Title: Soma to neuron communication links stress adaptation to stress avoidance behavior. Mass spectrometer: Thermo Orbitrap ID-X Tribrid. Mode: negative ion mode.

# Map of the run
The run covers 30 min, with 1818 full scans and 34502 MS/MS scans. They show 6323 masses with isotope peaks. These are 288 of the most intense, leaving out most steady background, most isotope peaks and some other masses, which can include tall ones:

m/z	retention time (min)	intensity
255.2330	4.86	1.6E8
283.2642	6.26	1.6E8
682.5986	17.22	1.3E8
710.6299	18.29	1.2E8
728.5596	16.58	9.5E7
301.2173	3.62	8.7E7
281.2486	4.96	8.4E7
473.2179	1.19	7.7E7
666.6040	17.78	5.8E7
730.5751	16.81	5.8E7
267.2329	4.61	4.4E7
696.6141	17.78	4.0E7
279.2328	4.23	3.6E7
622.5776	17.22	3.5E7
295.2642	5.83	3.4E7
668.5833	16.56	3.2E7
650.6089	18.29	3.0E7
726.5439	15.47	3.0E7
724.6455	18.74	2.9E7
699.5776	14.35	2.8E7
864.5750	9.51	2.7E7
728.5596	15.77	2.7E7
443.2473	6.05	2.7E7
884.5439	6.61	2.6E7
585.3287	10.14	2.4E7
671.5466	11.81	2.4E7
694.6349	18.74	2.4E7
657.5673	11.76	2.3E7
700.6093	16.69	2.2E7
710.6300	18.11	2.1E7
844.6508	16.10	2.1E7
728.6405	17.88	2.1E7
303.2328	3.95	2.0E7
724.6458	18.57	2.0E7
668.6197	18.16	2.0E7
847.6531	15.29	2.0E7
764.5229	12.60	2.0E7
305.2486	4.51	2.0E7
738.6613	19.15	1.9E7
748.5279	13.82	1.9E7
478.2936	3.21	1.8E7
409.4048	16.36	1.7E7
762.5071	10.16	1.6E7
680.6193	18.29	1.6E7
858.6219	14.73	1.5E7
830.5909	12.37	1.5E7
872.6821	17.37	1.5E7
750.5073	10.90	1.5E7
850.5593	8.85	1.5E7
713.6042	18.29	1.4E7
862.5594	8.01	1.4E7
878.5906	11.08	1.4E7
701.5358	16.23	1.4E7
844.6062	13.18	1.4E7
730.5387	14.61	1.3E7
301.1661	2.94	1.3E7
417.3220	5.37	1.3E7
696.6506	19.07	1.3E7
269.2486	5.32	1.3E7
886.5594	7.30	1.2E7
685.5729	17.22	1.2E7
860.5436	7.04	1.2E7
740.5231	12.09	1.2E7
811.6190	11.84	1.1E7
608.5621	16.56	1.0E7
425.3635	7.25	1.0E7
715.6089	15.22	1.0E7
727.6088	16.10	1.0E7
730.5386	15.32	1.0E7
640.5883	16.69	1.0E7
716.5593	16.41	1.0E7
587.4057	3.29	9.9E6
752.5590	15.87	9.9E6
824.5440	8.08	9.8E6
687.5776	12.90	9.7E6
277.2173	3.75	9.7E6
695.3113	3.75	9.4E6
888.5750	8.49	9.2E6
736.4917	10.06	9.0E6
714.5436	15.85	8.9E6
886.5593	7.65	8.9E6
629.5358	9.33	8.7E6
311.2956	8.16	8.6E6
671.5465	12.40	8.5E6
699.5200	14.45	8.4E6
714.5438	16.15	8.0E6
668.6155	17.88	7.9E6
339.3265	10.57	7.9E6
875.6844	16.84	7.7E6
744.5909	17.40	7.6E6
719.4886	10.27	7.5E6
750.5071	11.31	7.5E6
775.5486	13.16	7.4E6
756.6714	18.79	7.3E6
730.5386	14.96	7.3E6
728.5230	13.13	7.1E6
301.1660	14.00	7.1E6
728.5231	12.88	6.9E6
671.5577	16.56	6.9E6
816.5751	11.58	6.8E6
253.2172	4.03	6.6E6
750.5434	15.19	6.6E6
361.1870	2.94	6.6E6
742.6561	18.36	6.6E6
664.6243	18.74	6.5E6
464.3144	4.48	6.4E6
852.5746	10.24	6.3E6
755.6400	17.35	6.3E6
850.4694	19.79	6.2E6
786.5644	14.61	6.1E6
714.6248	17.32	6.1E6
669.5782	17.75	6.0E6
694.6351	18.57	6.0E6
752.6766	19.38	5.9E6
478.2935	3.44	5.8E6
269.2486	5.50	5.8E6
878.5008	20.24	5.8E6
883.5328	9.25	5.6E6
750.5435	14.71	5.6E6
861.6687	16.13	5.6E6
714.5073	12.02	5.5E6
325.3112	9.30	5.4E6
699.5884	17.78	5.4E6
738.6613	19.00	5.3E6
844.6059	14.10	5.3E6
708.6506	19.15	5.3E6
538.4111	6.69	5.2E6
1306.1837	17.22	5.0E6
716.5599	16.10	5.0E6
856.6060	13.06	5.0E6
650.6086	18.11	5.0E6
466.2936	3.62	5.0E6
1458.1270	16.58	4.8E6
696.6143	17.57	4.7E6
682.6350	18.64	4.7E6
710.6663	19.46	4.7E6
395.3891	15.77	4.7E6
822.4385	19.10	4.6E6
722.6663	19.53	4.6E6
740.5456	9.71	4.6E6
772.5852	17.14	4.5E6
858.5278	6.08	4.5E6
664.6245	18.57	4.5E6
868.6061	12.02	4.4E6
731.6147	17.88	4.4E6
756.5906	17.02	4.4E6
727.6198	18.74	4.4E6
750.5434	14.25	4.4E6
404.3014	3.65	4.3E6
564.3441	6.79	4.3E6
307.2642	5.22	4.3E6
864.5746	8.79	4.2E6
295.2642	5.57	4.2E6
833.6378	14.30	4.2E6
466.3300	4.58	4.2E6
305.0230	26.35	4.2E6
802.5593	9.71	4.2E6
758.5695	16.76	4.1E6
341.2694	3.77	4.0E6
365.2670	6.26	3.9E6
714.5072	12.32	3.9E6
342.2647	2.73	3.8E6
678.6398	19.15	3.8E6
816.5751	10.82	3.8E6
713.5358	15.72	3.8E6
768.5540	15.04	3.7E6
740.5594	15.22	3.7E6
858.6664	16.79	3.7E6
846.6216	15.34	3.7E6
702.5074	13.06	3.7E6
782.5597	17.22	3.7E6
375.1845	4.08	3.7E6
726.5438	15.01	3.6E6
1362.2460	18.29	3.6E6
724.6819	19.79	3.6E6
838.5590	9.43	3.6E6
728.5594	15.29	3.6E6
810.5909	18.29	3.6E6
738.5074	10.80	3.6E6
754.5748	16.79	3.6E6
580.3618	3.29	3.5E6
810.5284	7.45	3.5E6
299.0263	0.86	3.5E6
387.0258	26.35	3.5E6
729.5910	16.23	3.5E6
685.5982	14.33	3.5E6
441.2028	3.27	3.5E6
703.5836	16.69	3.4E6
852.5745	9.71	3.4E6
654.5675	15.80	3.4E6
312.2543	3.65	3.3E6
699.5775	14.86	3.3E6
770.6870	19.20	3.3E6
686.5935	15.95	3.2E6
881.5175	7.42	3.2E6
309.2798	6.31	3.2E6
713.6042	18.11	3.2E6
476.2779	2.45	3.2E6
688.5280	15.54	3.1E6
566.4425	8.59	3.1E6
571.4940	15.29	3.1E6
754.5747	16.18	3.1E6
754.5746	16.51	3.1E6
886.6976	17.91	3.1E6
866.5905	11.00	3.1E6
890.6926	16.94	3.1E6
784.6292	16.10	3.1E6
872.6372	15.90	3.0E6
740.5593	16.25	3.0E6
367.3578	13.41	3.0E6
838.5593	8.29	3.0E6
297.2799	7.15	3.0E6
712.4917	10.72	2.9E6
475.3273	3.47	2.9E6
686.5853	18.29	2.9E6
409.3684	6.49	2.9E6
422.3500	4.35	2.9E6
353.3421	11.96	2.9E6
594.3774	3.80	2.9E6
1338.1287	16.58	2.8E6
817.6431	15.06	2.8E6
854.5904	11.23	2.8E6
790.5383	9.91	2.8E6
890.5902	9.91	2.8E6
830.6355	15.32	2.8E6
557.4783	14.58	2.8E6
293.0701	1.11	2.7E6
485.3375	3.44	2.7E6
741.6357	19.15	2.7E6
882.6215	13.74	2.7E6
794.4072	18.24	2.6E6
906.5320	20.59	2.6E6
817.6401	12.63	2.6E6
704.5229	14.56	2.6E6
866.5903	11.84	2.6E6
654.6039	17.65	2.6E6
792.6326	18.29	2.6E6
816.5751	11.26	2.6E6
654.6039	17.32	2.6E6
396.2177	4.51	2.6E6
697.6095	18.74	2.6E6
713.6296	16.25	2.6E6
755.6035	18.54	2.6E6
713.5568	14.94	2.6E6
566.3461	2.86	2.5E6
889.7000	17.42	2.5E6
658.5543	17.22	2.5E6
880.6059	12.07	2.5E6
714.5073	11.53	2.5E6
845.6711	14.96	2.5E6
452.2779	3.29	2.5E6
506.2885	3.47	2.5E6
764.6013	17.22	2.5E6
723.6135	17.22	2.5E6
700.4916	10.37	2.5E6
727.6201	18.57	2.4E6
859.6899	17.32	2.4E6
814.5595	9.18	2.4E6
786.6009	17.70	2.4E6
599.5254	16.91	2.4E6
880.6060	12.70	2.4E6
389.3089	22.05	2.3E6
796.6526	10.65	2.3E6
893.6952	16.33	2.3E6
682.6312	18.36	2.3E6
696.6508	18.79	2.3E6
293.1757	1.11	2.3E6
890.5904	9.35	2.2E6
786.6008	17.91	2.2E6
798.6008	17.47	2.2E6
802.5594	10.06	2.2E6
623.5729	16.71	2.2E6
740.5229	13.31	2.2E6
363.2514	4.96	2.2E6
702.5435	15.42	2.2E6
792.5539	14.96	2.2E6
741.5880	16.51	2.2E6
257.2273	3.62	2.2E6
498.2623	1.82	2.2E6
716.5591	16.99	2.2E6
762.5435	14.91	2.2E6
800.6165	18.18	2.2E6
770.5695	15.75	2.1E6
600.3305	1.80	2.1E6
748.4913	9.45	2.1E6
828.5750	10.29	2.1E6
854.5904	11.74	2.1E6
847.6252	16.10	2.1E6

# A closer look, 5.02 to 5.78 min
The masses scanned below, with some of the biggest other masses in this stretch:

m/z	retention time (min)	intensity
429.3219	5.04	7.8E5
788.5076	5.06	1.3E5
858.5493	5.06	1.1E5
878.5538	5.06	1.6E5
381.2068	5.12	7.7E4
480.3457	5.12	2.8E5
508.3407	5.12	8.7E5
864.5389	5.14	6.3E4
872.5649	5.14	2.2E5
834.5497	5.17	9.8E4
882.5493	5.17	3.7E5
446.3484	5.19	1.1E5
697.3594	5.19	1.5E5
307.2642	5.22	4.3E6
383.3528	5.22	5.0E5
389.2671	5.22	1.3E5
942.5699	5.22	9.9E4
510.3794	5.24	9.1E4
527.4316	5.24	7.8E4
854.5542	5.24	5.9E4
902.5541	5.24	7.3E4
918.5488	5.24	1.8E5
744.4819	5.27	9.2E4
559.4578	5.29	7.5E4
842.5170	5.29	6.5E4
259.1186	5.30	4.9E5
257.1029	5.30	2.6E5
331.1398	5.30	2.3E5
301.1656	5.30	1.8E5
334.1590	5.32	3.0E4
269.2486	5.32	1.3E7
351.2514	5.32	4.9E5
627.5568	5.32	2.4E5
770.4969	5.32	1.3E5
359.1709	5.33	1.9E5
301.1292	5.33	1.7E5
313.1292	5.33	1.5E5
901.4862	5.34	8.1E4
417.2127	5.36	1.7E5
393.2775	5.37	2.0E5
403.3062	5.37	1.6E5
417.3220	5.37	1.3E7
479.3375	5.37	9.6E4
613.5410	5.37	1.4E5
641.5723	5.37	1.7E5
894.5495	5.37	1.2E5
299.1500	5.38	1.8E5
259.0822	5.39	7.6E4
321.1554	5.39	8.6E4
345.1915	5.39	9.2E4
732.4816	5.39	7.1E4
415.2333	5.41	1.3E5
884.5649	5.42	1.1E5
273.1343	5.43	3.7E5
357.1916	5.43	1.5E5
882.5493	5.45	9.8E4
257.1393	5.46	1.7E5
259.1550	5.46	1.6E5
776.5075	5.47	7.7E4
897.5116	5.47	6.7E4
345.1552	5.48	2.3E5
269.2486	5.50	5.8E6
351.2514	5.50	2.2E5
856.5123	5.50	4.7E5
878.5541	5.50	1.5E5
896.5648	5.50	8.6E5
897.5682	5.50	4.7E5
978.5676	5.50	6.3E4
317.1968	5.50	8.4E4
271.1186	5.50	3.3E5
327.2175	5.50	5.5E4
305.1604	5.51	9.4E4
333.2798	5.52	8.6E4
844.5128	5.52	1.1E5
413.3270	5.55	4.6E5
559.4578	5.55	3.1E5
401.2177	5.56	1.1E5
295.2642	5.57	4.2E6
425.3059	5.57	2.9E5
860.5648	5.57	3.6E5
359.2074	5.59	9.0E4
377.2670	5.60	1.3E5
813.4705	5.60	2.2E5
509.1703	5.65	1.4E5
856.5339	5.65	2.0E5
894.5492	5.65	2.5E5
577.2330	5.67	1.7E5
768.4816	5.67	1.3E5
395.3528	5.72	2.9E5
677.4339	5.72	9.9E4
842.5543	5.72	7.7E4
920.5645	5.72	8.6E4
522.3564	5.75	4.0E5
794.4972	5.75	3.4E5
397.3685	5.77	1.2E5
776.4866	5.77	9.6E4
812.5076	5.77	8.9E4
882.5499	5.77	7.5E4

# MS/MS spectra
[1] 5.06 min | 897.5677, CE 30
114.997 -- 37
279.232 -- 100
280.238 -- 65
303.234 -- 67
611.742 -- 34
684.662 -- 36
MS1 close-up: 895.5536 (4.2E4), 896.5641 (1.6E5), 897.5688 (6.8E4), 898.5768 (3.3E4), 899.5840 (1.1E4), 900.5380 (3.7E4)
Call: Ion formula probably C48H83NO12P-. What was isolated is the M+1 isotope of that ion.

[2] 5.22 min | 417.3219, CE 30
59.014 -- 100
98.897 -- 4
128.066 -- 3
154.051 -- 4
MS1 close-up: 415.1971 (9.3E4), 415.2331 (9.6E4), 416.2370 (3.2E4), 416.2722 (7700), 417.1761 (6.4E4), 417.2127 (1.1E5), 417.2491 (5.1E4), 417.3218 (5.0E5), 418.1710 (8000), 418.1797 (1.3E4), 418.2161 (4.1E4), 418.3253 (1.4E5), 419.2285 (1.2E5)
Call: Ion formula C23H45O6-; adduct and structure open.
Peak formulas, by exact mass: m/z 59.014 C2H3O2-

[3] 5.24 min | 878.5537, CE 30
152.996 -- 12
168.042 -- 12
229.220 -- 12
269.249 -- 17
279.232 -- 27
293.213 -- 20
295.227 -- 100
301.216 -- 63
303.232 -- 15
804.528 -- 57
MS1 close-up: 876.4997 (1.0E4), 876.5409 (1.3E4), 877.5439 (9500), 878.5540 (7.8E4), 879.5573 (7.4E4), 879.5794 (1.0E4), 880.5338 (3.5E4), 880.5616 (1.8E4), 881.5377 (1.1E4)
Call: Ion C48H81NO11P-, likely [M+CH3COO]- of C46H78NO9P; structure open. Likely class: Glycerophospholipids.
Peak formulas, by exact mass: m/z 303.232 C20H31O2-; m/z 295.227 C18H31O3-; m/z 293.213 C18H29O3-; m/z 279.232 C18H31O2-; m/z 269.249 C17H33O2-; m/z 168.042 C8H8O4-•; m/z 152.996 C3H6O5P-

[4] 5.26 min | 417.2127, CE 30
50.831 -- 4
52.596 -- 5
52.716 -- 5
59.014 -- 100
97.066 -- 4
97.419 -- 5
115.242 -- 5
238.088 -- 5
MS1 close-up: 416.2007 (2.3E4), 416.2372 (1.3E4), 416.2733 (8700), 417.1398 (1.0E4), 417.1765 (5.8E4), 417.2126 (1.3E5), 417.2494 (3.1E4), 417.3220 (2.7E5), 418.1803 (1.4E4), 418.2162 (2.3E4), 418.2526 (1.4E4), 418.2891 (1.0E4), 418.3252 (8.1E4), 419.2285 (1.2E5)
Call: Ion formula probably C20H33O9-. The spectrum may be mixed.
Peak formulas, by exact mass: m/z 97.066 C6H9O-; m/z 59.014 C2H3O2-

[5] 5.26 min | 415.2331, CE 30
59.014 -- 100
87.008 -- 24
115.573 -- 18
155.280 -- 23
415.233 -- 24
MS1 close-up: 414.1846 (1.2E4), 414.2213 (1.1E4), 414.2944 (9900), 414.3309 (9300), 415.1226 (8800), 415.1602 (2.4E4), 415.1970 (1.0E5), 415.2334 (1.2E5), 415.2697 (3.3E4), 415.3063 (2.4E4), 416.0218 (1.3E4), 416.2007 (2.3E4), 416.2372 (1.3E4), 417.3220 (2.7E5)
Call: Ion formula C21H35O8-; adduct and structure open. The spectrum may be mixed.
Peak formulas, by exact mass: m/z 415.233 precursor; m/z 87.008 C3H3O3-; m/z 59.014 C2H3O2-

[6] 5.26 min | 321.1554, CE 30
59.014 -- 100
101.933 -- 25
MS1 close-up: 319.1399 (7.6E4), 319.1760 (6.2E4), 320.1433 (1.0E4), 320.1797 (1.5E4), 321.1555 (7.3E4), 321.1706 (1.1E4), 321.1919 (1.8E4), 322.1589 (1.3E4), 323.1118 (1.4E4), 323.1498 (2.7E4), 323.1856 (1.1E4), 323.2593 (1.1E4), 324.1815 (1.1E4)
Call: Ion formula C14H25O8-; adduct and structure open. This scan alone may not settle the call.
Peak formulas, by exact mass: m/z 59.014 C2H3O2-

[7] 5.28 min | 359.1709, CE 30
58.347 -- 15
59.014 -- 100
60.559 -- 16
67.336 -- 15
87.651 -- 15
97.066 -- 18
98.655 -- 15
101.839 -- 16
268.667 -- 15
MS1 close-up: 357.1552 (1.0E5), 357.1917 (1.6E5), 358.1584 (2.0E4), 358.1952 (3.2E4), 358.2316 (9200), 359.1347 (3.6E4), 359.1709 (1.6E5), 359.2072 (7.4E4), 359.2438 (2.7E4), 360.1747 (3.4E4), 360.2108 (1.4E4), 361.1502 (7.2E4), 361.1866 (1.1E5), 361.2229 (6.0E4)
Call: Ion formula C17H27O8-; adduct and structure open.
Peak formulas, by exact mass: m/z 97.066 C6H9O-; m/z 59.014 C2H3O2-

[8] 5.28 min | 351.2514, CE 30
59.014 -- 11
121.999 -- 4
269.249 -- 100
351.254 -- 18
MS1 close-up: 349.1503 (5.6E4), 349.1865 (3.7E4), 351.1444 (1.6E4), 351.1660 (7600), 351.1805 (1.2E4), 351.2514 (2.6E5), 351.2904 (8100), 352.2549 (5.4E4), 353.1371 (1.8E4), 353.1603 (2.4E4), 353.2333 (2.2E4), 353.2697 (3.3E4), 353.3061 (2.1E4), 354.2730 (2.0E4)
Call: Ion C19H36NaO4-, likely [M-H+HCOONa]- of C18H36O2; structure open. Another ion of the same compound would help confirm this.
Peak formulas, by exact mass: m/z 351.254 precursor; m/z 269.249 C17H33O2- loss of C2H3NaO2; m/z 59.014 C2H3O2-

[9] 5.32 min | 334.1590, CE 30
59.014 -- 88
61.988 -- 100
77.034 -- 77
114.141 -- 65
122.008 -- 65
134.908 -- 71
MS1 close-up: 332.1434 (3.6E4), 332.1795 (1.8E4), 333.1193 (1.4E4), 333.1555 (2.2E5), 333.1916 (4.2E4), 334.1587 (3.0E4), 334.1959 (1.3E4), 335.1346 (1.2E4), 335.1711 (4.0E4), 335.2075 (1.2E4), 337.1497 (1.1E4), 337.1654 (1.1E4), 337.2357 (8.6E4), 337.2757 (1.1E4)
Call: Ion formula probably C15H25O8-. What was isolated is the M+1 isotope of that ion.

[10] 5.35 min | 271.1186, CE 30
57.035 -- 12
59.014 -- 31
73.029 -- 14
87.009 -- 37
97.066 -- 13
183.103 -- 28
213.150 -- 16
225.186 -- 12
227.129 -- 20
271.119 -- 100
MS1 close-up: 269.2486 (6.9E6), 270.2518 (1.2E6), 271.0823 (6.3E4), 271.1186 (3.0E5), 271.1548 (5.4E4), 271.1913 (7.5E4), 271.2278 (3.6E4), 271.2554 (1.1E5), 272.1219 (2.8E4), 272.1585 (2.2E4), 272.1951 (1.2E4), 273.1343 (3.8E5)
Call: Ion formula C13H19O6-; adduct and structure open.
Peak formulas, by exact mass: m/z 271.119 precursor; m/z 227.129 C12H19O4- loss of CO2; m/z 183.103 C10H15O3- loss of C3H4O3; m/z 97.066 C6H9O-; m/z 87.009 C3H3O3-; m/z 73.029 C3H5O2-; m/z 59.014 C2H3O2-; m/z 57.035 C3H5O-

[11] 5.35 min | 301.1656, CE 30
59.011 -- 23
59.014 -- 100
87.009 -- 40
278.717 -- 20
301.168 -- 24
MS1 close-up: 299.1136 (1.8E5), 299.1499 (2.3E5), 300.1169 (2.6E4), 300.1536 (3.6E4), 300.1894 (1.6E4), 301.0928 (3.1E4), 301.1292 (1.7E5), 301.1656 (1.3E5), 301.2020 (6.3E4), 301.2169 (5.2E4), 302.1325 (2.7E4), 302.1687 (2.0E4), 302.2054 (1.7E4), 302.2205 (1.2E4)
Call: Ion formula probably C15H25O6-. The spectrum may be mixed.
Peak formulas, by exact mass: m/z 301.168 precursor; m/z 87.009 C3H3O3-; m/z 59.014 C2H3O2-

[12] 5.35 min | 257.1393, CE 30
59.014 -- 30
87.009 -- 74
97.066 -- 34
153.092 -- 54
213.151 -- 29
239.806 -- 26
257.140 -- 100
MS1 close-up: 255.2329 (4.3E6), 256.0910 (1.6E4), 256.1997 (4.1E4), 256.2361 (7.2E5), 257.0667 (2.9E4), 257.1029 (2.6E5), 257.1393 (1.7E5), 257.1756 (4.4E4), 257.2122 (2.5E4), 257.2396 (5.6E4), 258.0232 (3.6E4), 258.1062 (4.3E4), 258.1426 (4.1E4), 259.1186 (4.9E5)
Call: Ion formula C13H21O5-; adduct and structure open.
Peak formulas, by exact mass: m/z 257.140 precursor; m/z 213.151 C12H21O3- loss of CO2; m/z 153.092 C9H13O2-; m/z 97.066 C6H9O-; m/z 87.009 C3H3O3-; m/z 59.014 C2H3O2-

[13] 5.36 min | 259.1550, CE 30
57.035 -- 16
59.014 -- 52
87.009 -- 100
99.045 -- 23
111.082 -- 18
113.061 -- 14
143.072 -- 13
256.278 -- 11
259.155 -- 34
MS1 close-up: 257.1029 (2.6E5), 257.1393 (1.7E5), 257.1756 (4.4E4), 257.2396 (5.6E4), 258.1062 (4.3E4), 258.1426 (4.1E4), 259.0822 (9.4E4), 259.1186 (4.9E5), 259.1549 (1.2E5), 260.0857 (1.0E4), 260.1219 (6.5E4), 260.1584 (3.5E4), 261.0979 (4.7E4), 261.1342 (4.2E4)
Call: Ion formula C13H23O5-; adduct and structure open.
Peak formulas, by exact mass: m/z 259.155 precursor; m/z 143.072 C7H11O3-; m/z 113.061 C6H9O2-; m/z 111.082 C7H11O-; m/z 99.045 C5H7O2-; m/z 87.009 C3H3O3-; m/z 59.014 C2H3O2-; m/z 57.035 C3H5O-

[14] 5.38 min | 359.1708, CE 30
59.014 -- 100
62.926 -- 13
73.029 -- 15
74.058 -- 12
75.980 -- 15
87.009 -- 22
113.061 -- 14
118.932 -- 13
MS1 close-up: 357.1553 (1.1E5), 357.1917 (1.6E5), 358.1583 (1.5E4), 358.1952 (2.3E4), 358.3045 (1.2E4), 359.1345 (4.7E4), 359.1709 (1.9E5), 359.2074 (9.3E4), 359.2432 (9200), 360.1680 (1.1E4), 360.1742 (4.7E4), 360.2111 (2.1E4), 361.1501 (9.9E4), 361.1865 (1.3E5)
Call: Ion formula C17H27O8-; adduct and structure open.
Peak formulas, by exact mass: m/z 113.061 C6H9O2-; m/z 87.009 C3H3O3-; m/z 73.029 C3H5O2-; m/z 59.014 C2H3O2-

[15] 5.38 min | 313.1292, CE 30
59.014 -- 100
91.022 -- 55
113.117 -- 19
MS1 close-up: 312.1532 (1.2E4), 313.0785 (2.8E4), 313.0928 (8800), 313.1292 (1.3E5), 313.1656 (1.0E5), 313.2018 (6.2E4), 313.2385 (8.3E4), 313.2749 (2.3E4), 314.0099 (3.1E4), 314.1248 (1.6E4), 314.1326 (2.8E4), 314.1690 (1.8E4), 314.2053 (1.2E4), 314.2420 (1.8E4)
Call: Ion formula C15H21O7-; adduct and structure open. Another ion of the same compound would help confirm this.
Peak formulas, by exact mass: m/z 59.014 C2H3O2-

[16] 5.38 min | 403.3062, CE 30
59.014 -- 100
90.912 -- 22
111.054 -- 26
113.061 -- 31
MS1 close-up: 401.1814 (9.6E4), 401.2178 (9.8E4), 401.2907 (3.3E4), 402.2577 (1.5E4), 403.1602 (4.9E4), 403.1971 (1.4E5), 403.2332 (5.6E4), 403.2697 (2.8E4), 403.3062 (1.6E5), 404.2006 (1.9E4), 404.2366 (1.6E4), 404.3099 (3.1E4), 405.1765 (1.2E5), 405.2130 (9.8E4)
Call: Comes out with scan 2, and together they fit one molecule, C21H42O4, as [M+CH3COO]- there and [M+HCOO]- here. That would make the ion C22H43O6-.
Peak formulas, by exact mass: m/z 113.061 C6H9O2-; m/z 59.014 C2H3O2-

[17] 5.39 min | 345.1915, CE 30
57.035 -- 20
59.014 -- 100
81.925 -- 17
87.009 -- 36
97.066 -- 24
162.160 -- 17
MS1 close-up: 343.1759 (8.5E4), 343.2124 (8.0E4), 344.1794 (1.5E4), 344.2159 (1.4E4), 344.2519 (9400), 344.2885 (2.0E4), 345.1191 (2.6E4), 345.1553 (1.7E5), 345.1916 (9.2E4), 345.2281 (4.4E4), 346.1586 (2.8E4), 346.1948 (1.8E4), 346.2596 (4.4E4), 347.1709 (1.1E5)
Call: Ion formula C17H29O7-; adduct and structure open.
Peak formulas, by exact mass: m/z 97.066 C6H9O-; m/z 87.009 C3H3O3-; m/z 59.014 C2H3O2-; m/z 57.035 C3H5O-

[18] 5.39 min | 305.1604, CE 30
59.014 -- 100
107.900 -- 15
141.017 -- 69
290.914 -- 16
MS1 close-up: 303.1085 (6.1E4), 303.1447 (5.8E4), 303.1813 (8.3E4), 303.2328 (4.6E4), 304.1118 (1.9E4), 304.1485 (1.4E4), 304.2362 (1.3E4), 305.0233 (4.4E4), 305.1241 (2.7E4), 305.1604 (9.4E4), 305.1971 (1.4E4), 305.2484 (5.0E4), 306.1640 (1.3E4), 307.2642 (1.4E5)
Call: Ion formula C14H25O7-; adduct and structure open. Another ion of the same compound would help confirm this.
Peak formulas, by exact mass: m/z 59.014 C2H3O2-

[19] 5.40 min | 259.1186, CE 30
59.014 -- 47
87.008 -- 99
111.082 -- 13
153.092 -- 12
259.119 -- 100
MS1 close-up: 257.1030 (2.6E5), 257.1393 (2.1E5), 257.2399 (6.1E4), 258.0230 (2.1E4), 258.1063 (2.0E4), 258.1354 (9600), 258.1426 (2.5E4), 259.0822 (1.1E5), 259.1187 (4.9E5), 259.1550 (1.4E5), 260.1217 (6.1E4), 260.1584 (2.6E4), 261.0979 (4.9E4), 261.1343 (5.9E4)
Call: Ion formula C12H19O6-; adduct and structure open.
Peak formulas, by exact mass: m/z 259.119 precursor; m/z 153.092 C9H13O2-; m/z 111.082 C7H11O-; m/z 87.008 C3H3O3-; m/z 59.014 C2H3O2-

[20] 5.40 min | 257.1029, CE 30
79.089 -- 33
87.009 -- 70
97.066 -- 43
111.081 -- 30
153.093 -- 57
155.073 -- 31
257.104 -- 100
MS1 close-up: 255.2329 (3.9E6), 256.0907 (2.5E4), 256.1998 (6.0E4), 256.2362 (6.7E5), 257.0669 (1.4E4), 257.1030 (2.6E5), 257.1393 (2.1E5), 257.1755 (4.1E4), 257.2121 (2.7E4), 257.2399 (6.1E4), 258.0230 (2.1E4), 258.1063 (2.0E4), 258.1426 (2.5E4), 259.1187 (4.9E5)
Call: Ion formula C12H17O6-; adduct and structure open.
Peak formulas, by exact mass: m/z 257.104 precursor; m/z 153.093 C9H13O2-; m/z 111.081 C7H11O-; m/z 97.066 C6H9O-; m/z 87.009 C3H3O3-

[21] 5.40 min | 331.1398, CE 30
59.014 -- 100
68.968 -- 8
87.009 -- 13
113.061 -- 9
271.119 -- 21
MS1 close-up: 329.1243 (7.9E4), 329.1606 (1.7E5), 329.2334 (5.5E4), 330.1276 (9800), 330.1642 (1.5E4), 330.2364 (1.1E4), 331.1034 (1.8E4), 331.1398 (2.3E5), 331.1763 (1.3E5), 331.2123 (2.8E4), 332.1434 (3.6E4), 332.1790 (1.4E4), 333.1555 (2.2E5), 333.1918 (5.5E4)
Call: Ion formula C15H23O8-; adduct and structure open.
Peak formulas, by exact mass: m/z 271.119 C13H19O6- loss of C2H4O2; m/z 113.061 C6H9O2-; m/z 87.009 C3H3O3-; m/z 59.014 C2H3O2-

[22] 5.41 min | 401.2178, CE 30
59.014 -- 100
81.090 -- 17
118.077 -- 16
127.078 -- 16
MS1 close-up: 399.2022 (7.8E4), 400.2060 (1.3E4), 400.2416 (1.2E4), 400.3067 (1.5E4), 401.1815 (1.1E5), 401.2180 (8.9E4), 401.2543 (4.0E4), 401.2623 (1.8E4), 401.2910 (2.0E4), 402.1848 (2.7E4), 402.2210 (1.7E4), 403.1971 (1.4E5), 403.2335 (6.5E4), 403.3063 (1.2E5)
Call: Ion formula C20H33O8-; adduct and structure open.
Peak formulas, by exact mass: m/z 59.014 C2H3O2-

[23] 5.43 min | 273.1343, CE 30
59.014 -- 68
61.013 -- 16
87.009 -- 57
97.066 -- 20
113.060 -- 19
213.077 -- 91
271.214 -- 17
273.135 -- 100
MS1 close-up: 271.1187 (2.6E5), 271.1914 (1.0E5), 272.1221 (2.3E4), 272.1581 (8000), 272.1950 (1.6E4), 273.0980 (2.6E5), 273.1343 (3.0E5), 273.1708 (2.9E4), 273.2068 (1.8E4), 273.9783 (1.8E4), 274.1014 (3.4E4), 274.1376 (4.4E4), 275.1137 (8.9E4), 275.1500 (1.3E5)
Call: Ion formula C13H21O6-; adduct and structure open.
Peak formulas, by exact mass: m/z 273.135 precursor; m/z 213.077 C10H13O5- loss of C3H8O; m/z 113.060 C6H9O2-; m/z 97.066 C6H9O-; m/z 87.009 C3H3O3-; m/z 59.014 C2H3O2-

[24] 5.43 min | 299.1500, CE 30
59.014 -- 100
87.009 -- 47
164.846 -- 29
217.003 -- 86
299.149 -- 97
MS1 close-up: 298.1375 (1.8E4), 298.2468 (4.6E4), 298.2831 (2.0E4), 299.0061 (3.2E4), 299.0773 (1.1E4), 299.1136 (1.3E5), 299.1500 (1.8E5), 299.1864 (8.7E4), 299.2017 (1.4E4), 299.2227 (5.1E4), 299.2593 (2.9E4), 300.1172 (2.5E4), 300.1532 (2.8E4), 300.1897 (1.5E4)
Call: Ion formula C15H23O6-; adduct and structure open. Another ion of the same compound would help confirm this.
Peak formulas, by exact mass: m/z 299.149 precursor; m/z 87.009 C3H3O3-; m/z 59.014 C2H3O2-

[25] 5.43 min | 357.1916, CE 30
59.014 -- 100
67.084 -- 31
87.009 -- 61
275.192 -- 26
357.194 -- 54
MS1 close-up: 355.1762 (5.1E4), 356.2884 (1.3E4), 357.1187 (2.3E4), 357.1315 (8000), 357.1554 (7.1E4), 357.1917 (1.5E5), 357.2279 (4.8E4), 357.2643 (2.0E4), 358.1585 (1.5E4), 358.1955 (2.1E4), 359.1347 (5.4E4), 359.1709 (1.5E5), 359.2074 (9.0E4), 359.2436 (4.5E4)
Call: Ion formula C18H29O7-; adduct and structure open.
Peak formulas, by exact mass: m/z 357.194 precursor; m/z 87.009 C3H3O3-; m/z 59.014 C2H3O2-

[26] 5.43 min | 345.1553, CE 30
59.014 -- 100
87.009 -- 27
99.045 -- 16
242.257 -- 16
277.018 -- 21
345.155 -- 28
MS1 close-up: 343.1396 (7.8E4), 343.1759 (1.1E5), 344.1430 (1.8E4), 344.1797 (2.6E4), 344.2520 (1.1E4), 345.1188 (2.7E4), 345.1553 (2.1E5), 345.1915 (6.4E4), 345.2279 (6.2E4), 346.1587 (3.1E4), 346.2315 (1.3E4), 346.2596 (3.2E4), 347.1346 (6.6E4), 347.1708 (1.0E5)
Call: Ion formula probably C16H25O8-.
Peak formulas, by exact mass: m/z 345.155 precursor; m/z 99.045 C5H7O2-; m/z 87.009 C3H3O3-; m/z 59.014 C2H3O2-

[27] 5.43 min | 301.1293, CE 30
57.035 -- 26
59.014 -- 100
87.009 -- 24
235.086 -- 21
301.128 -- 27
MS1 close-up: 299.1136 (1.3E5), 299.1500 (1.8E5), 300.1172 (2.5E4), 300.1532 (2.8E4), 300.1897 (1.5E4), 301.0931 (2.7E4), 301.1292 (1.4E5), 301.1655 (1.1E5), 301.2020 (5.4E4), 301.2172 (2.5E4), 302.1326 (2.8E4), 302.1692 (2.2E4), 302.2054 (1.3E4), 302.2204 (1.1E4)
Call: Ion formula C14H21O7-; adduct and structure open.
Peak formulas, by exact mass: m/z 301.128 precursor; m/z 87.009 C3H3O3-; m/z 59.014 C2H3O2-; m/z 57.035 C3H5O-

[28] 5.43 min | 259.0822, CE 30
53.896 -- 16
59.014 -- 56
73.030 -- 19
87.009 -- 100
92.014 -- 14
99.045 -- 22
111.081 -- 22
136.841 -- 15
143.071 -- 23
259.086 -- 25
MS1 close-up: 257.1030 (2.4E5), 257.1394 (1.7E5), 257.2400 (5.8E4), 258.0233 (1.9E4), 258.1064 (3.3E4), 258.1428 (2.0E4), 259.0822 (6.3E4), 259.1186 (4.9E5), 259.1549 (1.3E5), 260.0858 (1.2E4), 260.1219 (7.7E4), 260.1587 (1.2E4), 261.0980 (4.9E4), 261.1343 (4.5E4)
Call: Ion formula C11H15O7-; adduct and structure open.
Peak formulas, by exact mass: m/z 143.071 C7H11O3-; m/z 111.081 C7H11O-; m/z 99.045 C5H7O2-; m/z 87.009 C3H3O3-; m/z 73.030 C3H5O2-; m/z 59.014 C2H3O2-

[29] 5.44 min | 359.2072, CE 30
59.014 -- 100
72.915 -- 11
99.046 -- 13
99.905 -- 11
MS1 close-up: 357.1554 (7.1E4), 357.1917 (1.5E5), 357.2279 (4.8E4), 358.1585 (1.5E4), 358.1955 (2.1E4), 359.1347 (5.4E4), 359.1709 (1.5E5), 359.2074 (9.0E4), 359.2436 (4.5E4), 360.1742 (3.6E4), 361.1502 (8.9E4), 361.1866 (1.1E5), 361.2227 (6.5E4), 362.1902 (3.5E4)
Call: Ion formula C18H31O7-; adduct and structure open.
Peak formulas, by exact mass: m/z 99.046 C5H7O2-; m/z 59.014 C2H3O2-

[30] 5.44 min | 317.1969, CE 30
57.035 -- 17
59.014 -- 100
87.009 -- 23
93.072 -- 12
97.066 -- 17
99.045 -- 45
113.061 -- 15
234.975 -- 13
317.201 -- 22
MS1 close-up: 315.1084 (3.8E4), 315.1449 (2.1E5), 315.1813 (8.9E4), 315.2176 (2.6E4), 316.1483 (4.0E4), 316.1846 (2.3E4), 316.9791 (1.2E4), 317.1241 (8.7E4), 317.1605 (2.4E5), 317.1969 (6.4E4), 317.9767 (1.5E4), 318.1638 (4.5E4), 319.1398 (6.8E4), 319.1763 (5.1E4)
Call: Ion formula C16H29O6-; adduct and structure open.
Peak formulas, by exact mass: m/z 317.201 precursor; m/z 113.061 C6H9O2-; m/z 99.045 C5H7O2-; m/z 97.066 C6H9O-; m/z 93.072 C7H9-; m/z 87.009 C3H3O3-; m/z 59.014 C2H3O2-; m/z 57.035 C3H5O-

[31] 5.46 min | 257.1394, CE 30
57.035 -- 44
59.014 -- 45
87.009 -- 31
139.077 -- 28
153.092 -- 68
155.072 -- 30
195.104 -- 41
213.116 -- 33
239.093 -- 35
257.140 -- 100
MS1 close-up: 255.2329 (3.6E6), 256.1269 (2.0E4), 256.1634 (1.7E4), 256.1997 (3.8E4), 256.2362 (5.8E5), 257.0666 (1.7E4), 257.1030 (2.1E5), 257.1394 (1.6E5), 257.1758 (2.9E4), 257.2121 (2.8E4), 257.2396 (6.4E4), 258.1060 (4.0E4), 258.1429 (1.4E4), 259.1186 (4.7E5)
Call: Ion formula C13H21O5-; adduct and structure open.
Peak formulas, by exact mass: m/z 257.140 precursor; m/z 195.104 C11H15O3- loss of C2H6O2; m/z 155.072 C8H11O3-; m/z 153.092 C9H13O2-; m/z 139.077 C8H11O2-; m/z 87.009 C3H3O3-; m/z 59.014 C2H3O2-; m/z 57.035 C3H5O-

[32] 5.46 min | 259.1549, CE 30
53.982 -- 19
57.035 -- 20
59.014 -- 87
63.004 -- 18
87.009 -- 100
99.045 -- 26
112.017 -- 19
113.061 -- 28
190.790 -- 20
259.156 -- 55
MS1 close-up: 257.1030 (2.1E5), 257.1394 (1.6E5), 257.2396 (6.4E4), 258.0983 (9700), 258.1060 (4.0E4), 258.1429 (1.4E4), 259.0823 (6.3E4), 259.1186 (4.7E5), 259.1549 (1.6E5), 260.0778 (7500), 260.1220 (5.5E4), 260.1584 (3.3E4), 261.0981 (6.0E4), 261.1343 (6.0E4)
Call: Ion formula C13H23O5-; adduct and structure open.
Peak formulas, by exact mass: m/z 259.156 precursor; m/z 113.061 C6H9O2-; m/z 112.017 C5H4O3-•; m/z 99.045 C5H7O2-; m/z 87.009 C3H3O3-; m/z 59.014 C2H3O2-; m/z 57.035 C3H5O-

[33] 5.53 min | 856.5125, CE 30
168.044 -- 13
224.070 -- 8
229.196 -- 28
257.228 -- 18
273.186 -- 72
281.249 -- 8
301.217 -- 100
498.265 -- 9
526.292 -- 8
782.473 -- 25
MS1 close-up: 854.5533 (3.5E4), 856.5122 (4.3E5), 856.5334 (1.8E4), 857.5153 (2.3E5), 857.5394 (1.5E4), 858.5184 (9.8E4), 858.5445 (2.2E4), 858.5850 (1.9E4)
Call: phosphatidylcholine; PC 18:5_20:5; C46H72NO8P; [M+CH3COO]-. Double-bond positions are not determined.
Peak formulas, by exact mass: m/z 301.217 C20H29O2-; m/z 281.249 C18H33O2-; m/z 273.186 C18H25O2-; m/z 257.228 C19H29-; m/z 229.196 C17H25-; m/z 224.070 C7H15NO5P-; m/z 168.044 C4H11NO4P-

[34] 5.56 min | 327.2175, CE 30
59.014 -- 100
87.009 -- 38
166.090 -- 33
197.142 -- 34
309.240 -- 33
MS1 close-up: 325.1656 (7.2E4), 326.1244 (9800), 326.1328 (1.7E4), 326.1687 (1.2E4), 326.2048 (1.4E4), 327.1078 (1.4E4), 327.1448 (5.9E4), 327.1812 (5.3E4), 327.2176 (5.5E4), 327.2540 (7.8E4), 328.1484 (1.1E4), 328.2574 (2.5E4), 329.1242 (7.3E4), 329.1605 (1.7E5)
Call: Ion formula C18H31O5-; adduct and structure open.
Peak formulas, by exact mass: m/z 87.009 C3H3O3-; m/z 59.014 C2H3O2-

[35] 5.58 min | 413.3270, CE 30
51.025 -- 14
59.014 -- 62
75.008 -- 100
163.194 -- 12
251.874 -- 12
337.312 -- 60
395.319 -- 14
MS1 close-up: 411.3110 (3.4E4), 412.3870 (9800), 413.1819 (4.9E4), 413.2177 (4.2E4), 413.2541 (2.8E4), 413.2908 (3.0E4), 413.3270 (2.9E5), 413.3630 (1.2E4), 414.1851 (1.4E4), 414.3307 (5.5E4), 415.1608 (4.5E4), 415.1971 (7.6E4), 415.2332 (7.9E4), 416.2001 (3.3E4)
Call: Ion formula probably C24H45O5-.
Peak formulas, by exact mass: m/z 337.312 C22H41O2- loss of C2H4O3; m/z 75.008 C2H3O3-; m/z 59.014 C2H3O2-; m/z 51.025 C4H3-

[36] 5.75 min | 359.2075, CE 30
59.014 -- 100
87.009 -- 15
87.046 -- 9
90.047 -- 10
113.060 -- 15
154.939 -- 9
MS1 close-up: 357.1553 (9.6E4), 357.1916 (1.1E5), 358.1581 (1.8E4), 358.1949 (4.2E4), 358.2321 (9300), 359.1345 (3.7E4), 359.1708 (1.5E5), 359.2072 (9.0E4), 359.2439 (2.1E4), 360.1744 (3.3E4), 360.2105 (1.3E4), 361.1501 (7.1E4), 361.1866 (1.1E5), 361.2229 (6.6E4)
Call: Ion formula C18H31O7-; adduct and structure open.
Peak formulas, by exact mass: m/z 113.060 C6H9O2-; m/z 90.047 C7H6-•; m/z 87.046 C4H7O2-; m/z 87.009 C3H3O3-; m/z 59.014 C2H3O2-

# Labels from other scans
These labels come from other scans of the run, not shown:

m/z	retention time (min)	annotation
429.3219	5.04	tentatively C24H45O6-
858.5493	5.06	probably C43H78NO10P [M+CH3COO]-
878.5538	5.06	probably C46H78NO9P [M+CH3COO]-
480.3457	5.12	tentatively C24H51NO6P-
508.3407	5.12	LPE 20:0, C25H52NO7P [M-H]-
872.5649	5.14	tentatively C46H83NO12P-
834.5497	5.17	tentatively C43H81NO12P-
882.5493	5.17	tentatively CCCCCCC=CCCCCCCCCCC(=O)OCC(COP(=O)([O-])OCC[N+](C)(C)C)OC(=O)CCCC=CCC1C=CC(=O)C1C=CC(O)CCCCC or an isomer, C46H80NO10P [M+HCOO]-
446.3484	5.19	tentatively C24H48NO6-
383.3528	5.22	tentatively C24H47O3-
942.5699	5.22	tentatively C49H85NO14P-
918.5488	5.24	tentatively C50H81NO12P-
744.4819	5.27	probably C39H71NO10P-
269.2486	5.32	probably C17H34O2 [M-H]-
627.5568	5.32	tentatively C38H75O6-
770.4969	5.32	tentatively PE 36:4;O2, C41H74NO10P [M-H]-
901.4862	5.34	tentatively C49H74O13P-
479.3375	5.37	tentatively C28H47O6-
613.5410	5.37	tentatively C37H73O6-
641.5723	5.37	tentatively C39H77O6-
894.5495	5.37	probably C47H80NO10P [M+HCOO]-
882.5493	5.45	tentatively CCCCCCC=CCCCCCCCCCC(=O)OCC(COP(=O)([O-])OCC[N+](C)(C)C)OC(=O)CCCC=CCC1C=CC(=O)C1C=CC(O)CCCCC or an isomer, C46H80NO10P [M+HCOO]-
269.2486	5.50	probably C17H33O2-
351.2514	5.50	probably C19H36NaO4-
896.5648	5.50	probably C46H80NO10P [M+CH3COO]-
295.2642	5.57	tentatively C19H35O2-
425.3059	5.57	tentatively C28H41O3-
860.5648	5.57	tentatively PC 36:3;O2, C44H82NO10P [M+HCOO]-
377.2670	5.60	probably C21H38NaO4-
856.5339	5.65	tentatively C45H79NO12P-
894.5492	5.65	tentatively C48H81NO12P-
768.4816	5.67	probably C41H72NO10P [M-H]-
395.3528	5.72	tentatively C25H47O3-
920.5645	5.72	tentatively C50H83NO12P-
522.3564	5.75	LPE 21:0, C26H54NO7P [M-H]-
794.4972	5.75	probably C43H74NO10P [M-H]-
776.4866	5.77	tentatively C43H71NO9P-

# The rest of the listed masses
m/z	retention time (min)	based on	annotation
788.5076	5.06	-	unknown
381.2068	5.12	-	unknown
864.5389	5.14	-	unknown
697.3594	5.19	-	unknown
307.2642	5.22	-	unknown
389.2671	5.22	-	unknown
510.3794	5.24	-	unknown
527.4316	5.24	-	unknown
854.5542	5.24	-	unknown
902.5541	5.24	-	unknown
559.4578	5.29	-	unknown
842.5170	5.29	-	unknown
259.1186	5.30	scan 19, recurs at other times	C12H19O6- (perhaps background, or a peak's tail)
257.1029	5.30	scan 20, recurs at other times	C12H17O6- (perhaps background, or a peak's tail)
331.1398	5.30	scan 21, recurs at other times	C15H23O8- (perhaps background, or a peak's tail)
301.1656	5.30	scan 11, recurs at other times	tentatively C15H25O6- (the spectrum may be mixed) (perhaps background, or a peak's tail)
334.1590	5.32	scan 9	perhaps an isotope peak of C15H25O8-
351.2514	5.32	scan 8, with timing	probably [M-H+CH3COONa]- of the molecule that gives 269.2486 (C17H34O2)
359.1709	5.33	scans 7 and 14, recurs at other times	C17H27O8- (perhaps background, or a peak's tail)
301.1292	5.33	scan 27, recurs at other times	C14H21O7- (perhaps background, or a peak's tail)
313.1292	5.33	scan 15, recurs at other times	probably C15H21O7- (perhaps background, or a peak's tail)
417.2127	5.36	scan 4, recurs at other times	tentatively C20H33O9- (the spectrum may be mixed) (perhaps background, or a peak's tail)
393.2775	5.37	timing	probably [M+Cl]- of the molecule that gives 417.3220 (C21H42O4)
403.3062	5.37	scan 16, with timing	probably [M+HCOO]- of the molecule that gives 417.3220 (C21H42O4)
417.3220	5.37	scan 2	C23H45O6-, which with 403.3062 and 393.2775 fits [M+CH3COO]- of C21H42O4
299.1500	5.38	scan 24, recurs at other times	probably C15H23O6- (perhaps background, or a peak's tail)
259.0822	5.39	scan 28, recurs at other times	C11H15O7- (perhaps background, or a peak's tail)
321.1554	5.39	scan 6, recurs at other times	probably C14H25O8- (perhaps background, or a peak's tail)
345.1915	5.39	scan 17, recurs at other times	C17H29O7- (perhaps background, or a peak's tail)
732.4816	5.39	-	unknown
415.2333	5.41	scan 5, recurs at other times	C21H35O8- (the spectrum may be mixed) (perhaps background, or a peak's tail)
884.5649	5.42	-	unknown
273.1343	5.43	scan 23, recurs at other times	C13H21O6- (perhaps background, or a peak's tail)
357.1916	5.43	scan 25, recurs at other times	C18H29O7- (perhaps background, or a peak's tail)
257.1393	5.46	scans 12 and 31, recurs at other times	C13H21O5- (perhaps background, or a peak's tail)
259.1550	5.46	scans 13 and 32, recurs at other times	C13H23O5- (perhaps background, or a peak's tail)
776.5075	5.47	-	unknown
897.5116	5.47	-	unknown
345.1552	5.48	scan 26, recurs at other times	tentatively C16H25O8- (perhaps background, or a peak's tail)
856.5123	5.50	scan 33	PC 18:5_20:5, C46H72NO8P [M+CH3COO]-
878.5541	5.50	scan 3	probably C46H78NO9P [M+CH3COO]-
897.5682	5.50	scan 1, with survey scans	probably an isotope peak of 896.5648
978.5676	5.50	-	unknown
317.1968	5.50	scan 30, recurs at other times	C16H29O6- (perhaps background, or a peak's tail)
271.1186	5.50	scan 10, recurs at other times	C13H19O6- (perhaps background, or a peak's tail)
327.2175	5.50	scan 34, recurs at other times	C18H31O5- (perhaps background, or a peak's tail)
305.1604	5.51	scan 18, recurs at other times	probably C14H25O7- (perhaps background, or a peak's tail)
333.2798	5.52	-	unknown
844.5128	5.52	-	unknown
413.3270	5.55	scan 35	tentatively C24H45O5-
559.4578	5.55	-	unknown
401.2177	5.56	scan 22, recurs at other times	C20H33O8- (perhaps background, or a peak's tail)
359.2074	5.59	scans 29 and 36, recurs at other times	C18H31O7- (perhaps background, or a peak's tail)
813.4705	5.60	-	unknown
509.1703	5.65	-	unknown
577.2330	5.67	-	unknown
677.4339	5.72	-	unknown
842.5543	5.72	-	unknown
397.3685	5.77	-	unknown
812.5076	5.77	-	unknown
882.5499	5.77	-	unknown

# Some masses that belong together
- At 5.32 min, 2 masses probably come from one molecule, C17H34O2: 269.2486 [M-H]- and 351.2514 [M-H+CH3COONa]-.
- At 5.37 min, 3 masses probably come from one molecule, C21H42O4: 417.3220 [M+CH3COO]-, 403.3062 [M+HCOO]- and 393.2775 [M+Cl]-.